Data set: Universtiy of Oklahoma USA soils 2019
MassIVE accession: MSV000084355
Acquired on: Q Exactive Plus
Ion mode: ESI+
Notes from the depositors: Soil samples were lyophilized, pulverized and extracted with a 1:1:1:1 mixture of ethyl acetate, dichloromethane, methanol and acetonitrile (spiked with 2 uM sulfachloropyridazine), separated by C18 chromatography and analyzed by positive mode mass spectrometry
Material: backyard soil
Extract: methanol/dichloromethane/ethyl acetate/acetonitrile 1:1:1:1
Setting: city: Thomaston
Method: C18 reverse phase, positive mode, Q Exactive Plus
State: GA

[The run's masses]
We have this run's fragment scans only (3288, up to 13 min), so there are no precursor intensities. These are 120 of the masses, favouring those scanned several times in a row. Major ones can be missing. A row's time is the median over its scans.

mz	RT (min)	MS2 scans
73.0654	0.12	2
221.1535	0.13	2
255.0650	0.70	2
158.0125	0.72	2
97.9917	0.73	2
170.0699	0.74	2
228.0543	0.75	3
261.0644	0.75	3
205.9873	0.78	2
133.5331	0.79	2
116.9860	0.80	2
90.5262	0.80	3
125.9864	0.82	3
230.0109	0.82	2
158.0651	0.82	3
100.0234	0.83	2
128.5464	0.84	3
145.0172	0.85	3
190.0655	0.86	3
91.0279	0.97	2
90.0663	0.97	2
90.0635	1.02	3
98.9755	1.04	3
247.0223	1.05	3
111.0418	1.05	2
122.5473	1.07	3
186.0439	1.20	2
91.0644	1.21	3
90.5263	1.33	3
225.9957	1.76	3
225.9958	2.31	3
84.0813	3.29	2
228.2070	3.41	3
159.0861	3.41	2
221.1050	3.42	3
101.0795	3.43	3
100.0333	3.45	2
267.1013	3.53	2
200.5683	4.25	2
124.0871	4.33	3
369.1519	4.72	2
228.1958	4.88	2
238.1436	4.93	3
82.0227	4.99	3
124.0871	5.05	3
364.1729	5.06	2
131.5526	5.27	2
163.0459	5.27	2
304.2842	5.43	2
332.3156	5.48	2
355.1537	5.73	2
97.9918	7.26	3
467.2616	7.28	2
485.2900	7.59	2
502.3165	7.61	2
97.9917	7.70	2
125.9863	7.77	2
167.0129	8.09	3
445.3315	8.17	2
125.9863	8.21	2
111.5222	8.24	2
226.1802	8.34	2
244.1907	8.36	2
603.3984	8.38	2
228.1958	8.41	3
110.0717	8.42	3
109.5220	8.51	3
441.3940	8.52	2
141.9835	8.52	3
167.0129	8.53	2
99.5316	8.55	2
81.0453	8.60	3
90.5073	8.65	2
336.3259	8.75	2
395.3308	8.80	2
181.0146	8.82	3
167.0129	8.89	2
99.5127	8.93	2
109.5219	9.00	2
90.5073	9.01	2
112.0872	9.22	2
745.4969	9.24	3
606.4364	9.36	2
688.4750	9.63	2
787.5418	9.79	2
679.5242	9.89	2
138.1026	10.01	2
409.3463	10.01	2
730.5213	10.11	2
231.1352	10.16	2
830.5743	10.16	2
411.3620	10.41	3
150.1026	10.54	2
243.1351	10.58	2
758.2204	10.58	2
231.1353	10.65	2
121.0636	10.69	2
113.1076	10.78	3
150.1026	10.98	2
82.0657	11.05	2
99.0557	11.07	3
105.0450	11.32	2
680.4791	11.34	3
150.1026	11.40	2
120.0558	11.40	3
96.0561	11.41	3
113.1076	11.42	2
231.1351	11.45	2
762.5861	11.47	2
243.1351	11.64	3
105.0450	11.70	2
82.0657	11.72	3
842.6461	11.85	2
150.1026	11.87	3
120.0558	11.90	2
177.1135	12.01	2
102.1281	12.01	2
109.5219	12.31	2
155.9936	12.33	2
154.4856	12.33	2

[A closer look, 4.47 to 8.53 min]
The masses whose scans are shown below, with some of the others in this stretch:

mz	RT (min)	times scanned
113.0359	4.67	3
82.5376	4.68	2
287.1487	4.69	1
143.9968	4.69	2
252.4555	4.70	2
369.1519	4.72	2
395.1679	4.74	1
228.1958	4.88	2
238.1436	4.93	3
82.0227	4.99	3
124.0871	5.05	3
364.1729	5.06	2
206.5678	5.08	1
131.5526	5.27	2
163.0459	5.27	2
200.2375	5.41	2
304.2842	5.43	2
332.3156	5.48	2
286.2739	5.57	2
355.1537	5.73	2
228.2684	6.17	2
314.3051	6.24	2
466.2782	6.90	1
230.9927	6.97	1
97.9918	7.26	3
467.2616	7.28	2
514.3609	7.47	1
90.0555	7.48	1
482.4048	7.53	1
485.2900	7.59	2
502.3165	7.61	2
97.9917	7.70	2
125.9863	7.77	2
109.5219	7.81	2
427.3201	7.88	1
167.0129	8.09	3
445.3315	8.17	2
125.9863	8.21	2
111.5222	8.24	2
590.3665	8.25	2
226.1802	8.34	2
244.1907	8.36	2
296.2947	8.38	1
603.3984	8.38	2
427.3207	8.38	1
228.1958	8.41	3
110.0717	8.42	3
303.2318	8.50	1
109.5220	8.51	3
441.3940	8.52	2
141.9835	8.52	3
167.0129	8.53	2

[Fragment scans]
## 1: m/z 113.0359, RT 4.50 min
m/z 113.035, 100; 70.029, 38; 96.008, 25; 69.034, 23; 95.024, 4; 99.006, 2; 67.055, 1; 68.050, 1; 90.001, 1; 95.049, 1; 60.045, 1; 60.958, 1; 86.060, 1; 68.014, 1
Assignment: Tentatively Uracil, O=c1cc[nH]c(=O)[nH]1 (C4H4N2O2, [M+H]+). (p = 0.52).
Chance of each structure for C4H4N2O2 [M+H]+:
  Uracil, O=c1cc[nH]c(=O)[nH]1: 0.52
  none of these: 0.48
Peak formulas, by exact mass:
  70.029 C3H4NO+ loss of HNCO
  95.024 C4H3N2O+ loss of H2O
  96.008 C4H2NO2+ loss of NH3
  113.035 C4H5N2O2+ (precursor)

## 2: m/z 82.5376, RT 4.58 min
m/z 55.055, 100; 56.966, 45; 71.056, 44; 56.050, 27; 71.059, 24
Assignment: No confident formula. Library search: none.

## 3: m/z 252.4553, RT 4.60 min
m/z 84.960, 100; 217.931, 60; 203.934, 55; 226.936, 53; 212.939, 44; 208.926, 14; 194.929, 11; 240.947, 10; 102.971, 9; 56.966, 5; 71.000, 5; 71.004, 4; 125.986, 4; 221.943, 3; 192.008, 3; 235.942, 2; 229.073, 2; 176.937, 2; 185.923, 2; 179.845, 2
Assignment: Likely inorganic or metal-containing ion. (p = 0.80)

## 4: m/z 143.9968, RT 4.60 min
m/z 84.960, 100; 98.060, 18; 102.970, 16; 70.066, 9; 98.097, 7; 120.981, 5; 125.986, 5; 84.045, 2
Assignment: Reads as calcium adduct ion (CaC4H5N2Na+). This scan alone may not settle the call. (p = 0.78)

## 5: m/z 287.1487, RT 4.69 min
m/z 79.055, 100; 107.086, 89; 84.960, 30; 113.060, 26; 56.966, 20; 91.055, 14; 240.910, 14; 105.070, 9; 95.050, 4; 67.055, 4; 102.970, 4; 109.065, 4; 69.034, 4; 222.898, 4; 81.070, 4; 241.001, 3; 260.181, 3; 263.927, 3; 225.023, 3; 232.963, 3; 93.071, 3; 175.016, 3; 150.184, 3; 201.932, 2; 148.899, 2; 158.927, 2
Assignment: Likely formula C14H22O6 ([M+H]+, ion C14H23O6+). (p = 0.74).
Peak formulas, by exact mass:
  67.055 C5H7+
  79.055 C6H7+
  91.055 C7H7+
  95.050 C6H7O+
  105.070 C8H9+
  107.086 C8H11+
  113.060 C6H9O2+

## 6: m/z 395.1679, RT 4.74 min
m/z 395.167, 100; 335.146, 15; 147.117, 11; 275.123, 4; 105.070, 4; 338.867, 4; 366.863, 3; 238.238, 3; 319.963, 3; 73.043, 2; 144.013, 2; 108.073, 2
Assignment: Losses from the precursor: C2H4O2 to 335.146. By mass alone: 147.117 C11H15+, 105.070 C8H9+. No confident formula. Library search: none.

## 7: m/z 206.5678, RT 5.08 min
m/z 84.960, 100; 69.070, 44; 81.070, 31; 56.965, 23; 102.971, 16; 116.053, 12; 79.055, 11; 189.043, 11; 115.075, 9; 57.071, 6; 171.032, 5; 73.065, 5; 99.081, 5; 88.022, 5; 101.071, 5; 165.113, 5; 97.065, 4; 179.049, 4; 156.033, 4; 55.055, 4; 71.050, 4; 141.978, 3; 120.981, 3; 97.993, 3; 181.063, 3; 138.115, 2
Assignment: No confident formula. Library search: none.

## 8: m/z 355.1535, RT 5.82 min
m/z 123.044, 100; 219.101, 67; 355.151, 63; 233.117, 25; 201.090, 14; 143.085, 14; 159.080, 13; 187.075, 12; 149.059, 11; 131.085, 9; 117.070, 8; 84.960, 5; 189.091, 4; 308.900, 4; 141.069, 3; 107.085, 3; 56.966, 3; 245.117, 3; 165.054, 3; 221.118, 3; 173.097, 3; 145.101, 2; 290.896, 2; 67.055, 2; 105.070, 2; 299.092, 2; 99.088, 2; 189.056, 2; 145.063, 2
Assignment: Ranked ion formulas (unconfirmed): C21H23O5+, score 0.80. Assuming C21H23O5+: assigned ions: 233.117 C14H17O3+, 219.101 C13H15O3+, 201.090 C13H13O2+, 189.091 C12H13O2+, 187.075 C12H11O2+, 159.080 C11H11O+, 149.059 C9H9O2+, 143.085 C11H11+, 131.085 C10H11+, 123.044 C7H7O2+, 117.070 C9H9+. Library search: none.

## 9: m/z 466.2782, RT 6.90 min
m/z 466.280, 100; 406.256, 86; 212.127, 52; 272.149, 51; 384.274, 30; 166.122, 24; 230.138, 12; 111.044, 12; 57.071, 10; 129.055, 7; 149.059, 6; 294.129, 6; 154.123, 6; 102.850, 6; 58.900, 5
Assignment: Losses from the precursor: C2H4O2 to 406.256. By mass alone: 57.071 C4H9+. Ranked ion formulas (unconfirmed): C23H41NNaO7+, score 0.12. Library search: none.

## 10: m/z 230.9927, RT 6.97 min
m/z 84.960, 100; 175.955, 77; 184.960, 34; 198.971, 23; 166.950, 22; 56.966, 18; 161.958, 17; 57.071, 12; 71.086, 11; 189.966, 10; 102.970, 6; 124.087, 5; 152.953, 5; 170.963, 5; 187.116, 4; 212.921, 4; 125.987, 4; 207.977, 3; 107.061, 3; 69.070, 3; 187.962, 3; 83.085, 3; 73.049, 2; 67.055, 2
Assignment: Likely inorganic or metal-containing ion. (p = 0.80)

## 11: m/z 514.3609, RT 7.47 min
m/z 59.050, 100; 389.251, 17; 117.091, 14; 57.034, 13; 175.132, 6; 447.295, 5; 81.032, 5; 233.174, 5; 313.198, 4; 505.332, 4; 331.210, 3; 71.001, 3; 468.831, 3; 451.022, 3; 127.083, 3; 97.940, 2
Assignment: By mass alone: 59.050 C3H7O+, 57.034 C3H5O+. No confident formula. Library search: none.

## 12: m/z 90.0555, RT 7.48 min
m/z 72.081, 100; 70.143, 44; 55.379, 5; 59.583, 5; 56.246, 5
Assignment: Best ion formula, uncertain: C3H8NO2+. This scan alone may not settle the call. Some main peaks are unassigned, so the spectrum may be mixed.

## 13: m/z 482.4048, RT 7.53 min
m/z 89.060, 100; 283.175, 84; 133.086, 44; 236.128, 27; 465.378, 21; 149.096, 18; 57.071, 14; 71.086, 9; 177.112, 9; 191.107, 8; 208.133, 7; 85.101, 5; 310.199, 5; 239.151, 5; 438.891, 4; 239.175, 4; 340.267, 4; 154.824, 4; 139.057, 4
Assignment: Likely formula C25H52O7 ([M+NH4]+, ion C25H56NO7+). (p = 0.88).
Chance of each structure for C25H52O7 [M+NH4]+:
  CCCCCCCCCCCCCOCCOCCOCCOCCOCCOCCO: 0.28
  CCCCCCCCCCCC(C)OCCOCCOCCOCCOCCOCCO (in silico): 0.06
  none of these: 0.66
Peak formulas, by exact mass:
  57.071 C4H9+
  71.086 C5H11+
  85.101 C6H13+
  149.096 C10H13O+
  191.107 C12H15O2+
  208.133 C12H18NO2+
  239.151 C10H23O6+
  283.175 C12H27O7+
  465.378 C25H53O7+ loss of NH3

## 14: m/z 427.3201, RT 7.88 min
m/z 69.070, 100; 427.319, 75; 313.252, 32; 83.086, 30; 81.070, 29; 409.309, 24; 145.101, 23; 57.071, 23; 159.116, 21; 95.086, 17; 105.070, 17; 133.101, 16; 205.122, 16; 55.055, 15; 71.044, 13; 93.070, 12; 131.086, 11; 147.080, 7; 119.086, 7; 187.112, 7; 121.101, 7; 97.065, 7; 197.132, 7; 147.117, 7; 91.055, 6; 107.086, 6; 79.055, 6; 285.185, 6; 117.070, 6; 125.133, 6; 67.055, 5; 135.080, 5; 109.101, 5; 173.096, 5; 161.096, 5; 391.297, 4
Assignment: Composition C28H43O3+; not identified further. (p = 1.00).
Chance of each structure for C28H42O3 [M+H]+:
  5,8-Epidioxyergosta-6,9(11),22-trien-3-ol, CC(C)C(C)C=CC(C)C1CCC2C34C=CC5(CC(O)CCC5(C)C3=CCC12C)OO4: 0.11
  none of these: 0.89
Peak formulas, by exact mass:
  55.055 C4H7+
  57.071 C4H9+
  67.055 C5H7+
  69.070 C5H9+
  79.055 C6H7+
  81.070 C6H9+
  83.086 C6H11+
  91.055 C7H7+
  93.070 C7H9+
  95.086 C7H11+
  97.065 C6H9O+
  105.070 C8H9+
  107.086 C8H11+
  109.101 C8H13+
  117.070 C9H9+
  119.086 C9H11+
  121.101 C9H13+
  125.133 C9H17+
  131.086 C10H11+
  133.101 C10H13+
  135.080 C9H11O+
  145.101 C11H13+
  147.080 C10H11O+
  147.117 C11H15+
  159.116 C12H15+
  161.096 C11H13O+
  173.096 C12H13O+
  187.112 C13H15O+
  197.132 C15H17+
  205.122 C13H17O2+
  285.185 C19H25O2+
  313.252 C22H33O+
  409.309 C28H41O2+ loss of H2O
  427.319 C28H43O3+ (precursor)

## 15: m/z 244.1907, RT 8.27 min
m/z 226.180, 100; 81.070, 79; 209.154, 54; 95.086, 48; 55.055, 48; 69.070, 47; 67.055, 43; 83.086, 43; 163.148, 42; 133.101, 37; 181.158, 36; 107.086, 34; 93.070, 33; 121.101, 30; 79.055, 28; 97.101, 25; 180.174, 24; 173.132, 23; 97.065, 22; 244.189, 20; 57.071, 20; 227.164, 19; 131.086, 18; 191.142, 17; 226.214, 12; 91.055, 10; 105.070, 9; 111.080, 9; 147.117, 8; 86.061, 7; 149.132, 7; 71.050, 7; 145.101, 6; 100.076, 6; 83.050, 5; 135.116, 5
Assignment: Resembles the [M+H]+ spectrum of Brassylic acid (O=C(O)CCCCCCCCCCCC(=O)O, m/z 245.1747); the precursor differs by +HN -O. 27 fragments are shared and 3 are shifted. Ion C13H26NO3+, neutral C13H25NO3. Most simply O replaced by NH (such as acid to amide), position undetermined. The link is tentative.
Peak formulas, by exact mass:
  55.055 C4H7+
  57.071 C4H9+
  67.055 C5H7+
  69.070 C5H9+
  71.050 C4H7O+
  79.055 C6H7+
  81.070 C6H9+
  83.050 C5H7O+
  83.086 C6H11+
  91.055 C7H7+
  93.070 C7H9+
  95.086 C7H11+
  97.065 C6H9O+
  97.101 C7H13+
  100.076 C5H10NO+
  105.070 C8H9+
  107.086 C8H11+
  111.080 C7H11O+
  121.101 C9H13+
  131.086 C10H11+
  135.116 C10H15+
  147.117 C11H15+
  149.132 C11H17+
  163.148 C12H19+
  173.132 C13H17+
  180.174 C12H22N+ loss of CH2O2 + H2O
  209.154 C13H21O2+ loss of H2O + NH3
  226.180 C13H24NO2+ loss of H2O
  227.164 C13H23O3+ loss of NH3
  244.189 C13H26NO3+ (precursor)

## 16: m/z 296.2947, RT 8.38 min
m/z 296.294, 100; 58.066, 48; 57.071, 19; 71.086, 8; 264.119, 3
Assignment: Composition C19H38NO+; not identified further. (p = 1.00).
Peak formulas, by exact mass:
  57.071 C4H9+
  58.066 C3H8N+
  71.086 C5H11+
  296.294 C19H38NO+ (precursor)

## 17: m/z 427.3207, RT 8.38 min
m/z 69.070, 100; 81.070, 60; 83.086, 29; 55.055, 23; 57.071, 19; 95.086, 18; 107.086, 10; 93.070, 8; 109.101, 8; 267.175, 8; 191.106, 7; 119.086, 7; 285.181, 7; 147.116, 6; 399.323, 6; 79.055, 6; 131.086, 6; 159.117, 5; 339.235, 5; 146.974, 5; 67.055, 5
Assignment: Composition C28H43O3+; not identified further. (p = 1.00). Class: Steroids and steroid derivatives.
Chance of each structure for C28H42O3 [M+H]+:
  5,8-Epidioxyergosta-6,9(11),22-trien-3-ol, CC(C)C(C)C=CC(C)C1CCC2C34C=CC5(CC(O)CCC5(C)C3=CCC12C)OO4: 0.16
  none of these: 0.84
Peak formulas, by exact mass:
  55.055 C4H7+
  57.071 C4H9+
  67.055 C5H7+
  69.070 C5H9+
  79.055 C6H7+
  81.070 C6H9+
  83.086 C6H11+
  93.070 C7H9+
  95.086 C7H11+
  107.086 C8H11+
  109.101 C8H13+
  119.086 C9H11+
  131.086 C10H11+
  147.116 C11H15+
  159.117 C12H15+
  191.106 C12H15O2+
  267.175 C19H23O+
  339.235 C23H31O2+ loss of C5H12O

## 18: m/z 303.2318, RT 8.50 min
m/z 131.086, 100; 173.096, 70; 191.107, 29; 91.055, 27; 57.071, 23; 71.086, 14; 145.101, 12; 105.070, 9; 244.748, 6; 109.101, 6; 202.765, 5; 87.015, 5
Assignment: Composition C20H31O2+; not identified further. (p = 1.00).
Peak formulas, by exact mass:
  57.071 C4H9+
  71.086 C5H11+
  91.055 C7H7+
  105.070 C8H9+
  109.101 C8H13+
  131.086 C10H11+
  145.101 C11H13+
  173.096 C12H13O+
  191.107 C12H15O2+

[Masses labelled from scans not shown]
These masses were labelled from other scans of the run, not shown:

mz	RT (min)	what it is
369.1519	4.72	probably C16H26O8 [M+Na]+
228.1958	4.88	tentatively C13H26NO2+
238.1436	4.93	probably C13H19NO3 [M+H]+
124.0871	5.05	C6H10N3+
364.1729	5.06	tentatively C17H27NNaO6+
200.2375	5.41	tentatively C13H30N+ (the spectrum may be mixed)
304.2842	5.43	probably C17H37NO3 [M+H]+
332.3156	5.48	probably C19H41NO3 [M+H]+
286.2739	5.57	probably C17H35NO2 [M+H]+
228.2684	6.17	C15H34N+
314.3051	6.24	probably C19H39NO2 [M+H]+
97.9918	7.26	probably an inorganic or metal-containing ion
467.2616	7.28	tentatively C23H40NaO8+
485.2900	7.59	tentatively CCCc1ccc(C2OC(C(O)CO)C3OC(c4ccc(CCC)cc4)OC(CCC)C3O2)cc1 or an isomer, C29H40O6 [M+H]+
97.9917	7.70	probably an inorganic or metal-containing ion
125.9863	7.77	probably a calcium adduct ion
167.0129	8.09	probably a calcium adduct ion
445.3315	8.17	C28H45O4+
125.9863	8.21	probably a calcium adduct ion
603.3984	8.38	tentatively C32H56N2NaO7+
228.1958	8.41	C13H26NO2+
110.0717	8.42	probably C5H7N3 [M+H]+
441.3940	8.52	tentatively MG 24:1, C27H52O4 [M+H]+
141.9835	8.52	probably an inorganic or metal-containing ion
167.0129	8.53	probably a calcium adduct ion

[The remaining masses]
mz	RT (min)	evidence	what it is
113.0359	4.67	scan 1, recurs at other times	tentatively Uracil, C4H4N2O2 [M+H]+ (perhaps background, or a peak's tail)
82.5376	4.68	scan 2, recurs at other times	unassigned (perhaps background, or a peak's tail)
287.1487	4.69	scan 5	probably C14H22O6 [M+H]+
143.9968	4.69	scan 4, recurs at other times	probably a calcium adduct ion (perhaps background, or a peak's tail)
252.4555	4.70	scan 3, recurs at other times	probably an inorganic or metal-containing ion (perhaps background, or a peak's tail)
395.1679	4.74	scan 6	unassigned
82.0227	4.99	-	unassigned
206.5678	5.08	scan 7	unassigned
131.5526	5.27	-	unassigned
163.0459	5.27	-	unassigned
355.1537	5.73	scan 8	unassigned
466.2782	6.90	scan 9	unassigned
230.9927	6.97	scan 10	probably an inorganic or metal-containing ion
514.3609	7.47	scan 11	unassigned
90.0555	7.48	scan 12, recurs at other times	tentatively C3H8NO2+ (the spectrum may be mixed) (perhaps background, or a peak's tail)
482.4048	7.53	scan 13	probably C25H52O7 [M+NH4]+
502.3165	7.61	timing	probably [M+NH4]+ of the molecule that gives 485.2900 (C29H40O6)
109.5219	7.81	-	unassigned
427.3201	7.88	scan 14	C28H43O3+
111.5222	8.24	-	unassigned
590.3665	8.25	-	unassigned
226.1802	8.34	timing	probably [M+H-H2O]+ of the molecule that gives 244.1907 (C13H25NO3)
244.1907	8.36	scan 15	probably C13H25NO3 [M+H]+
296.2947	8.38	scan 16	C19H38NO+
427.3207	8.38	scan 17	C28H43O3+
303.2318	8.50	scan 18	C20H31O2+
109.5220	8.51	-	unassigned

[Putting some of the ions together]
- At 7.59 min, 2 masses probably come from one molecule, tentatively CCCc1ccc(C2OC(C(O)CO)C3OC(c4ccc(CCC)cc4)OC(CCC)C3O2)cc1 or an isomer (C29H40O6): 485.2900 [M+H]+ and 502.3165 [M+NH4]+.
- At 8.36 min, 2 masses probably come from one molecule, C13H25NO3: 244.1907 [M+H]+ and 226.1802 [M+H-H2O]+.